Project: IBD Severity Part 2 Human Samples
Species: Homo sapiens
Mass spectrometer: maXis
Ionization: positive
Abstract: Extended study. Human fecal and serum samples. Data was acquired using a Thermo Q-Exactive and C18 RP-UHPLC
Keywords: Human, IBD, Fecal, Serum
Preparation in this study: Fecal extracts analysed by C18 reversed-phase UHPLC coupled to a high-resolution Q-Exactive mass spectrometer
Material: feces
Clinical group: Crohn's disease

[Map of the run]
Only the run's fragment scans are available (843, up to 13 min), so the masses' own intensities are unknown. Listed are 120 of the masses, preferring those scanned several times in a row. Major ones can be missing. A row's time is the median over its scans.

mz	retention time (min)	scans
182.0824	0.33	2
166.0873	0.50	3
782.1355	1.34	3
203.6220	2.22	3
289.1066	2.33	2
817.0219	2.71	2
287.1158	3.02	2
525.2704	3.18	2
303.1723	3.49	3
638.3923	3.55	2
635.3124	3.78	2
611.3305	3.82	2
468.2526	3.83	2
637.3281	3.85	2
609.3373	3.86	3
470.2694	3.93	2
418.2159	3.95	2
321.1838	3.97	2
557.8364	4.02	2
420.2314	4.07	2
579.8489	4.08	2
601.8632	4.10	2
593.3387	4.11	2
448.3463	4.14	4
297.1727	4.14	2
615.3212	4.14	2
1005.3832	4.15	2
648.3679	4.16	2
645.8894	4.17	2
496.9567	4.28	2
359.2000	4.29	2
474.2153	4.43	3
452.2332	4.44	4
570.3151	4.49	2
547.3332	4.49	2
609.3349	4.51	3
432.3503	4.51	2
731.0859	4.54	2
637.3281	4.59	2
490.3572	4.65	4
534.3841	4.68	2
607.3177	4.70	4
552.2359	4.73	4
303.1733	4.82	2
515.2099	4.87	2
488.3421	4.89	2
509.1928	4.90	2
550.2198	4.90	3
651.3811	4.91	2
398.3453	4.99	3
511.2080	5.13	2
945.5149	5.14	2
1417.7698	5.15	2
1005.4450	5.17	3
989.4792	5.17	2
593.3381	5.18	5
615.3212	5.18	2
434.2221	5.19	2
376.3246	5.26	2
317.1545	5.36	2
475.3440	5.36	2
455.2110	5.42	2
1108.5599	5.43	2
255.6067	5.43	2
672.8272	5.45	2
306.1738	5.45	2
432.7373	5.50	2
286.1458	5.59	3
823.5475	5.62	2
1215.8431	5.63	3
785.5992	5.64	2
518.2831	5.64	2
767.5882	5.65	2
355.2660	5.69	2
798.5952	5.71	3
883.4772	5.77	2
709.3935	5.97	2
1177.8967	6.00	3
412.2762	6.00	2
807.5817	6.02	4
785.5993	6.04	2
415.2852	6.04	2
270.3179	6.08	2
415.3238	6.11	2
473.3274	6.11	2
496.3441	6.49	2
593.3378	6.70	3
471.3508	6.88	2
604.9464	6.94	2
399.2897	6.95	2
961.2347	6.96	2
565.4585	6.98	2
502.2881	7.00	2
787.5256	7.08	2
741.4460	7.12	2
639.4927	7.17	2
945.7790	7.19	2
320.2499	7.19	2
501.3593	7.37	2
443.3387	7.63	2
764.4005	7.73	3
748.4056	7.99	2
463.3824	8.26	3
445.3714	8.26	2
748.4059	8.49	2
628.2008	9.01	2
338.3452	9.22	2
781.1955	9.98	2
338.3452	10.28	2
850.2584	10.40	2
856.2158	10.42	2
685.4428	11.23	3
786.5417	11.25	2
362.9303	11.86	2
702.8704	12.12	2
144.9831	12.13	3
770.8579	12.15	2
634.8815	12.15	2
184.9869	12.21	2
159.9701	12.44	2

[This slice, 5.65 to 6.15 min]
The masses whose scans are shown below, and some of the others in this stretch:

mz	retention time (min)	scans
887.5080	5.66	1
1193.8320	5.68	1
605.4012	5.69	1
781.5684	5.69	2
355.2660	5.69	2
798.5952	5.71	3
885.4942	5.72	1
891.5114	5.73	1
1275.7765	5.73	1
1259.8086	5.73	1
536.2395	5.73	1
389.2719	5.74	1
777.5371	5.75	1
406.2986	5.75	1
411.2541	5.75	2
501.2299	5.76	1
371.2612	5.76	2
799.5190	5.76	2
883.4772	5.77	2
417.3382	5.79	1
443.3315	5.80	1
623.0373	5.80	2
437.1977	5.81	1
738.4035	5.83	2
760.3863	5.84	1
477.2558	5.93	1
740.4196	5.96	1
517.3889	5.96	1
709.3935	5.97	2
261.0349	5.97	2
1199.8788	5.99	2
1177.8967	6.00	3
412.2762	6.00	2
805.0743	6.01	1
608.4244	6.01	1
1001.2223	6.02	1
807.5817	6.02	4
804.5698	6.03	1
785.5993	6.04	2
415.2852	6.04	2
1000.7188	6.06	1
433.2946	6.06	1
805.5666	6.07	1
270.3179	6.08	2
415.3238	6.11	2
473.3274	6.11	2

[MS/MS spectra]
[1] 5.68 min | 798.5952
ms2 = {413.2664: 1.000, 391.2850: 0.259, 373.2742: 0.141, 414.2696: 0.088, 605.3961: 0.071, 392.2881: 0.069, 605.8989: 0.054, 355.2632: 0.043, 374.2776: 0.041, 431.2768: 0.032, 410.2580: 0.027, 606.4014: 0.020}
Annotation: Best ion formula, uncertain: C48H80NO8+. This ion alone may not settle the call. (p = 0.78)

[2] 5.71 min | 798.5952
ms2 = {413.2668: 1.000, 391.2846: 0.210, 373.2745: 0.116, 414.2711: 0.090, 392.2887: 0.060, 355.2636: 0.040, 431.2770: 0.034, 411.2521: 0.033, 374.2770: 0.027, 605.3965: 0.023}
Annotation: Best ion formula, uncertain: C48H80NO8+. This ion alone may not settle the call. (p = 0.82)

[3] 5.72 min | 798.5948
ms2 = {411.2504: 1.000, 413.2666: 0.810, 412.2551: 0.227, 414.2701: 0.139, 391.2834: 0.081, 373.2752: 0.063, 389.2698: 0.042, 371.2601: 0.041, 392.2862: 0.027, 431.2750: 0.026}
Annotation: Best ion formula, uncertain: C48H80NO8+. This ion alone may not settle the call. (p = 0.85)

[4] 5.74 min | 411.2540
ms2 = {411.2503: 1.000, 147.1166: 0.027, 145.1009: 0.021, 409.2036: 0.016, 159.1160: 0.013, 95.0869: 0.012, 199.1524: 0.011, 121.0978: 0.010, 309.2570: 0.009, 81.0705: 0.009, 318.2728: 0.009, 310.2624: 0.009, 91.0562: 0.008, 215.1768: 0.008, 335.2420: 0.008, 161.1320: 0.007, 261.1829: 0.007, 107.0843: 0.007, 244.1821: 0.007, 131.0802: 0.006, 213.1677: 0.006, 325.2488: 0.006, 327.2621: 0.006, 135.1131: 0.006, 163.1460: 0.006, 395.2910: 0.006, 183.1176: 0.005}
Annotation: Best ion formula, uncertain: C24H36NaO4+. (p = 0.81)

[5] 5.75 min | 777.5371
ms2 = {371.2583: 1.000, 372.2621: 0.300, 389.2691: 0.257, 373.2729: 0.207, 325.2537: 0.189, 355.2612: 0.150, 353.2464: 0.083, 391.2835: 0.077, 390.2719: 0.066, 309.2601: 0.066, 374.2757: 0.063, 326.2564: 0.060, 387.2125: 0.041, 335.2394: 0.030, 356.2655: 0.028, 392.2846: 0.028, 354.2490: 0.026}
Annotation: Composition C48H73O8+; not identified further. (p = 1.00)

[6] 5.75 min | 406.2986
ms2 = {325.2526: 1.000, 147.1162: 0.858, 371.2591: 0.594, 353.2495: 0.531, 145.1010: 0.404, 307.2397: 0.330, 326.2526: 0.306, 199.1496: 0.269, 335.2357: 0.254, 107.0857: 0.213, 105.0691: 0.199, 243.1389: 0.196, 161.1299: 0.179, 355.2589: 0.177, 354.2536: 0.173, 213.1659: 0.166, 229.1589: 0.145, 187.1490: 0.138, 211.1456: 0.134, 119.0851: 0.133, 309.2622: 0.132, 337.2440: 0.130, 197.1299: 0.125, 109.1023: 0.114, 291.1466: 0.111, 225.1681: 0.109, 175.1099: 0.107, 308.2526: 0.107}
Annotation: Likely formula C24H36O4 ([M+NH4]+, ion C24H40NO4+). (p = 0.93). Class: Steroids and steroid derivatives.
Candidates for C24H36O4 [M+NH4]+, with the chance of each:
3,12-Diketocholanic acid, CC(CCC(=O)O)C1CCC2C3CCC4CC(=O)CCC4(C)C3CC(=O)C12C (45%)
3,7-Diketocholanic acid, CC(CCC(=O)O)C1CCC2C3C(=O)CC4CC(=O)CCC4(C)C3CCC12C (7%)
other (48%)

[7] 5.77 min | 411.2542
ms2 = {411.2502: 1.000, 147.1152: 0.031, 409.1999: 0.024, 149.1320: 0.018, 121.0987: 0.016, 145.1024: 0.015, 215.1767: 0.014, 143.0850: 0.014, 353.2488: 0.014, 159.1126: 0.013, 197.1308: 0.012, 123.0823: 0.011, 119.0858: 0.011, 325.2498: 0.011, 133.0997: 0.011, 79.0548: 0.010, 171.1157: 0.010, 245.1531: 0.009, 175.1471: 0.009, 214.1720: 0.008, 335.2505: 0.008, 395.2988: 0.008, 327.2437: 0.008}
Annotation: Elutes with scan 6, and the two masses fit one molecule, C24H36O4, as [M+NH4]+ there and [M+Na]+ here. That would make the ion C24H36NaO4+.

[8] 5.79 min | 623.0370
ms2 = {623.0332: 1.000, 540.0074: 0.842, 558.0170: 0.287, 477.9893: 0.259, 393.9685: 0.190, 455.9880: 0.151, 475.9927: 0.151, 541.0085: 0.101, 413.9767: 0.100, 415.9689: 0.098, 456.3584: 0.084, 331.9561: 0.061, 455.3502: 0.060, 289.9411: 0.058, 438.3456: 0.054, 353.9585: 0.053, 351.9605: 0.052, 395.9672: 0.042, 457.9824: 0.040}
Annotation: Likely inorganic or metal-containing ion. This scan alone may not settle the call. (p = 0.78)

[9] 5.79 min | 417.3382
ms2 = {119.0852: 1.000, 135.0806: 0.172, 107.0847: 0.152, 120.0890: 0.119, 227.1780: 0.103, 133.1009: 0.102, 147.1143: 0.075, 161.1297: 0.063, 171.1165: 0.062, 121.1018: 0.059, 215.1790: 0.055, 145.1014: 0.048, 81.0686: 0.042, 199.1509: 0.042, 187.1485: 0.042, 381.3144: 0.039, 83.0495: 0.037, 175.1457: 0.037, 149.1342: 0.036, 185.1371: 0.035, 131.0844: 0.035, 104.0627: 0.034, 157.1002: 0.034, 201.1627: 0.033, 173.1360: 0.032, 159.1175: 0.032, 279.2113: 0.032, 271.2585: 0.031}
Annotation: Composition C27H45O3+; not identified further. (p = 1.00).
Candidates for C27H44O3 [M+H]+, with the chance of each:
Secalciferol, C=C1CCC(O)CC1=CC=C1CCCC2(C)C1CCC2C(C)CCC(O)C(C)(C)O (36%)
Tigogenin, CC1CCC2(OC1)OC1CC3C4CCC5CC(O)CCC5(C)C4CCC3(C)C1C2C (15%)
CC1=C(CCC(C)CO)OC2CC3C4CCC5CC(O)CCC5(C)C4CCC3(C)C12 (15%)
CC1COC(C2OC3CC4C5CCC6CC(O)CCC6(C)C5CCC4(C)C3C2C)C1 (5%)
other (29%)

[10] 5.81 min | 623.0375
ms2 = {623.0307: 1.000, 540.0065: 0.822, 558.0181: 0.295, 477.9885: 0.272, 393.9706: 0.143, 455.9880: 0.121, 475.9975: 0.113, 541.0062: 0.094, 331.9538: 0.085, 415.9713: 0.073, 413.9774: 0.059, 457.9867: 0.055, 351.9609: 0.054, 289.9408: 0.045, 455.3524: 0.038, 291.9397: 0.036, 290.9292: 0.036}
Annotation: Likely inorganic or metal-containing ion. This scan alone may not settle the call. (p = 0.78)

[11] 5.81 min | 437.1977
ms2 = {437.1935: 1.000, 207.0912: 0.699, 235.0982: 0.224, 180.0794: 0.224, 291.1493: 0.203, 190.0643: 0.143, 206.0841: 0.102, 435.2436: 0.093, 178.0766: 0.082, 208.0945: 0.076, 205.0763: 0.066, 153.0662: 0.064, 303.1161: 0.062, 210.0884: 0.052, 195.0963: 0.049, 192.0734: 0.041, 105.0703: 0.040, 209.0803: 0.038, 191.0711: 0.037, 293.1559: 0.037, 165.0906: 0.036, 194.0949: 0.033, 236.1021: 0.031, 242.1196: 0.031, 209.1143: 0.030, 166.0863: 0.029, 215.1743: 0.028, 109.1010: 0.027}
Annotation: Best ion formula, uncertain: C24H30NaO6+. This scan alone may not settle the call.

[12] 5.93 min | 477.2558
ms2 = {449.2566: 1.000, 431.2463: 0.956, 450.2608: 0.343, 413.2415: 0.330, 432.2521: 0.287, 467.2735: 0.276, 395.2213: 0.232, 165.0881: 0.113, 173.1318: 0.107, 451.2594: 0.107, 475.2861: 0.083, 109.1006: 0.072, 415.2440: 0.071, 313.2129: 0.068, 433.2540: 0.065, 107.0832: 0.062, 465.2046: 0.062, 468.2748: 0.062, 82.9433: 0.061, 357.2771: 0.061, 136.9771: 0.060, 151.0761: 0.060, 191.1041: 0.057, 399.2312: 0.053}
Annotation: Mass differences fit CO to 449.2566, CH2O2 to 431.2463. Small ions: 173.1318 C13H17+, 109.1006 C8H13+.

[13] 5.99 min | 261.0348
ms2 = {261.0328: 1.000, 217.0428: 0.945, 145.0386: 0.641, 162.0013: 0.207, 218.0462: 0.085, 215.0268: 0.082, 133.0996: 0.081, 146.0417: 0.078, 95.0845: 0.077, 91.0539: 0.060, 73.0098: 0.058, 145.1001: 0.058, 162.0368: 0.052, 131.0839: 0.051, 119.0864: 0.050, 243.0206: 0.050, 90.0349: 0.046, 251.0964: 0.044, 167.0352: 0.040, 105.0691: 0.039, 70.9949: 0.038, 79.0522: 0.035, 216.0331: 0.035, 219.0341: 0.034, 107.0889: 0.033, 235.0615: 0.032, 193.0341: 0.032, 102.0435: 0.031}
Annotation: Likely formula C12H8N2O3S ([M+H]+, ion C12H9N2O3S+). (p = 0.94).
Candidates for C12H8N2O3S [M+H]+, with the chance of each:
Cc1nc(-c2ccc(O)c(C#N)c2)sc1C(=O)O (43%)
other (57%)

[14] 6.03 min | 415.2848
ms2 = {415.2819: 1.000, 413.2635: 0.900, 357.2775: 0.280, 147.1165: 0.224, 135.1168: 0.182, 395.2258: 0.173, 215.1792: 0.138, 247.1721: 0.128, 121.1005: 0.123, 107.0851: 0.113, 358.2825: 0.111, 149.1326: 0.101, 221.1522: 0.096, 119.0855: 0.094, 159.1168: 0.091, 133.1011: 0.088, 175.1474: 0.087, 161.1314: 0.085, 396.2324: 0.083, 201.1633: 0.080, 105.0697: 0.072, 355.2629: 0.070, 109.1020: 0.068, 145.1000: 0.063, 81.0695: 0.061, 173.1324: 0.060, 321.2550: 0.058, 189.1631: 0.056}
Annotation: Composition C24H40NaO4+; not identified further. (p = 1.00) Class: Steroids and steroid derivatives. May be an in-source fragment.

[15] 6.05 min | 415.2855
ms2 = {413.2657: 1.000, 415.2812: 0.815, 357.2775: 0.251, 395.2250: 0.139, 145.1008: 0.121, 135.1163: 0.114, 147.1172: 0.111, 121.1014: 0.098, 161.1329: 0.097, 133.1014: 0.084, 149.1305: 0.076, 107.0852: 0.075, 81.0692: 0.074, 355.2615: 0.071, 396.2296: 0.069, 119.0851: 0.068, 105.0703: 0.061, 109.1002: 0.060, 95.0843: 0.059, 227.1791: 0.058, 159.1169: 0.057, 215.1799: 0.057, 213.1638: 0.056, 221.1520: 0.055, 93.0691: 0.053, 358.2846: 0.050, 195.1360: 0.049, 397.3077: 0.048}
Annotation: Composition C24H40NaO4+; not identified further.

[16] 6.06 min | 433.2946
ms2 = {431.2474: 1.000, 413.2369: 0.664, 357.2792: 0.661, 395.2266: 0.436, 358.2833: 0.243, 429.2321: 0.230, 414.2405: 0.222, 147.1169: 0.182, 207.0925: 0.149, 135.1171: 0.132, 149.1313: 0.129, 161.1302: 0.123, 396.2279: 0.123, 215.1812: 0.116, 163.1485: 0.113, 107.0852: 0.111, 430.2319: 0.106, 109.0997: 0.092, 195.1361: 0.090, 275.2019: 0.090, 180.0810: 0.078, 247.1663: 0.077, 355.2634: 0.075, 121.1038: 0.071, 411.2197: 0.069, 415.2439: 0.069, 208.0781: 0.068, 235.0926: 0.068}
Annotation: Best ion formula, uncertain: C24H42NaO5+. This ion alone may not settle the call. Much of the strong signal is not assigned to this ion.

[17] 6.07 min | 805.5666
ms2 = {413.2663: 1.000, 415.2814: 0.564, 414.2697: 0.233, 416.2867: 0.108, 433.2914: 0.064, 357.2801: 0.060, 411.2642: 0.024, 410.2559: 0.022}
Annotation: Tentatively CC(CCC(=O)O)C1CCC2C3C(O)CC4CC(OC(=O)CCC(C)C5CCC6C7C(O)CC8CC(O)CCC8(C)C7CC(O)C56C)CCC4(C)C3CCC12C or a related isomer (C48H78O8, [M+Na]+). This ion alone may not settle the call. (p = 0.51)

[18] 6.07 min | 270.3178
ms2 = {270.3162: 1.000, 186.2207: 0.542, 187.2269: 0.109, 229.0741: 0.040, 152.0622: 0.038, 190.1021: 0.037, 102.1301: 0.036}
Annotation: Composition C18H40N+; not identified further. This scan alone may not settle the call. (p = 0.98)

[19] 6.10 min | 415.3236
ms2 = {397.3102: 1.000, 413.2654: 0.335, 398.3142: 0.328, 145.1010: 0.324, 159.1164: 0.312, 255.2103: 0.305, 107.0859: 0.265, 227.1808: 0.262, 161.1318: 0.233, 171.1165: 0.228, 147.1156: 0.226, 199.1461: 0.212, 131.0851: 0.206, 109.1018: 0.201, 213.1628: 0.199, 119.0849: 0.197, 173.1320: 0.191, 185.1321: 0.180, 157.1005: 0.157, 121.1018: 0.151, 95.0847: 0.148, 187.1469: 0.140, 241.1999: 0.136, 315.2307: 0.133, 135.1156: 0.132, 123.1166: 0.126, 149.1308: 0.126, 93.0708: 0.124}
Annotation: Neutral formula C27H46O5 ([M+H-2H2O]+); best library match trihydroxycholestanoic acid, SMILES CC(CCCC(C)C1CCC2C3C(O)CC4CC(O)CCC4(C)C3CC(O)C12C)C(=O)O. (Steroids and steroid derivatives)

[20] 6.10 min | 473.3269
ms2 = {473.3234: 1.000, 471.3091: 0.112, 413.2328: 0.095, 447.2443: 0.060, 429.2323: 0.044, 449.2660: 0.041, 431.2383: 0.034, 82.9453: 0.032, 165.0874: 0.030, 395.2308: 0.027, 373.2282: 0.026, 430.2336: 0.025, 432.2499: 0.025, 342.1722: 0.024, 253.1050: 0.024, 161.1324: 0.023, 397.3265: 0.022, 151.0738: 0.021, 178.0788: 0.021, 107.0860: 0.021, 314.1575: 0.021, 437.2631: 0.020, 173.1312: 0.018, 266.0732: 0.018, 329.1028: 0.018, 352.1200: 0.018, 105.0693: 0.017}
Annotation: Best ion formula, uncertain: C27H46NaO5+. This scan alone may not settle the call.

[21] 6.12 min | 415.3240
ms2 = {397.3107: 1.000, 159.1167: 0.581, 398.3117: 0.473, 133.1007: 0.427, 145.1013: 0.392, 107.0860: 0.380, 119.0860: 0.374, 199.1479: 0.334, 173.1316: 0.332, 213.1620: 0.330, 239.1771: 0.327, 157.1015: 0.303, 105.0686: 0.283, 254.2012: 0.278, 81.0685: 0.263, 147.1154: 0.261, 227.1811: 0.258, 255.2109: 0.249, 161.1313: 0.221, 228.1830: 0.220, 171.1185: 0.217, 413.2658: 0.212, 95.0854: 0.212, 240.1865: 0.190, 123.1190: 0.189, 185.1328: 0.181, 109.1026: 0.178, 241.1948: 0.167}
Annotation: [M+H-2H2O]+ of C27H46O5; probably trihydroxycholestanoic acid, CC(CCCC(C)C1CCC2C3C(O)CC4CC(O)CCC4(C)C3CC(O)C12C)C(=O)O or a near isomer. (p = 0.82). Class: Steroids and steroid derivatives.
Candidates for C27H46O5 [M+H-2H2O]+, with the chance of each:
trihydroxycholestanoic acid, CC(CCCC(C)C1CCC2C3C(O)CC4CC(O)CCC4(C)C3CC(O)C12C)C(=O)O (21%)
CC(CCCC(C)C1CC(O)C2C3C(O)CC4CC(O)CCC4(C)C3CCC12C)C(=O)O (6%)
CCC1C(O)C2C(CC(O)C3(C)C(C(C)CC(C)C(=O)O)CCC23)C2(C)CCC(O)CC12 (4%)
other (69%)

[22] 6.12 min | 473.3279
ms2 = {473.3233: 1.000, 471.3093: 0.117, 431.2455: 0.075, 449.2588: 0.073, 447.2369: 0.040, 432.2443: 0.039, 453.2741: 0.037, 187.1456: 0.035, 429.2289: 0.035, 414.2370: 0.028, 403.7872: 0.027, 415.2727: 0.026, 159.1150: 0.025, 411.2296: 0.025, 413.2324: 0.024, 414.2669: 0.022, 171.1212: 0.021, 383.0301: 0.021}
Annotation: Best ion formula, uncertain: C27H46NaO5+. This scan alone may not settle the call.

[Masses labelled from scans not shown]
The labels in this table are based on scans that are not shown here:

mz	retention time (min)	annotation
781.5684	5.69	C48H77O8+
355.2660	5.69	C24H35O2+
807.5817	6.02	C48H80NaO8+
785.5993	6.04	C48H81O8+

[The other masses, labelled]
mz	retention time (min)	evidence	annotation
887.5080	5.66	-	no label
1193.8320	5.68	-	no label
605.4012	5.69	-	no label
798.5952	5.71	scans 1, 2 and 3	tentatively C48H80NO8+
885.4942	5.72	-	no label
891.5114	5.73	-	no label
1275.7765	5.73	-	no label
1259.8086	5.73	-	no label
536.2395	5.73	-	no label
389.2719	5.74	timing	probably [M+H]+ of the molecule that gives 406.2986 (C24H36O4)
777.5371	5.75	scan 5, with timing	probably [2M+H]+ of the molecule that gives 406.2986 (C24H36O4)
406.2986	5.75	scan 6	probably C24H36O4 [M+NH4]+
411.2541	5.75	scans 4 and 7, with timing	probably [M+Na]+ of the molecule that gives 406.2986 (C24H36O4)
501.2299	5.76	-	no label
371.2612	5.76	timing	probably [M+H-H2O]+ of the molecule that gives 406.2986 (C24H36O4)
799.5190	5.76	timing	probably [2M+Na]+ of the molecule that gives 406.2986 (C24H36O4)
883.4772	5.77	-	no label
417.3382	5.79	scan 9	C27H45O3+
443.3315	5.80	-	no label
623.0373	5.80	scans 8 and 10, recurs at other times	probably an inorganic or metal-containing ion (perhaps background, or a peak's tail)
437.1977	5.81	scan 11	tentatively C24H30NaO6+
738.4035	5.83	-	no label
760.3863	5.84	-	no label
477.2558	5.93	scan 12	no label
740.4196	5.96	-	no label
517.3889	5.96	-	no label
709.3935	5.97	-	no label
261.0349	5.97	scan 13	probably C12H8N2O3S [M+H]+
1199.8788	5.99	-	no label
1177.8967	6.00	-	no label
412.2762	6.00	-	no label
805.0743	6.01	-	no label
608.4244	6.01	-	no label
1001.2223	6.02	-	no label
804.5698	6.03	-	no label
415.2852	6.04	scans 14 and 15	C24H40NaO4+
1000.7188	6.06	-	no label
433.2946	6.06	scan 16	tentatively C24H42NaO5+ (the spectrum may be mixed)
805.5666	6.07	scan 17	tentatively CC(CCC(=O)O)C1CCC2C3C(O)CC4CC(OC(=O)CCC(C)C5CCC6C7C(O)CC8CC(O)CCC8(C)C7CC(O)C56C)CCC4(C)C3CCC12C or an isomer, C48H78O8 [M+Na]+
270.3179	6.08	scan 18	probably C18H40N+
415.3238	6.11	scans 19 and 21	putatively trihydroxycholestanoic acid, C27H46O5 [M+H-2H2O]+
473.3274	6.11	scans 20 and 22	tentatively C27H46NaO5+

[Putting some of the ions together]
- At 5.75 min, 6 masses probably come from one molecule, C24H36O4: 406.2986 [M+NH4]+, 389.2719 [M+H]+, 411.2541 [M+Na]+, 371.2612 [M+H-H2O]+, 777.5371 [2M+H]+ and 799.5190 [2M+Na]+.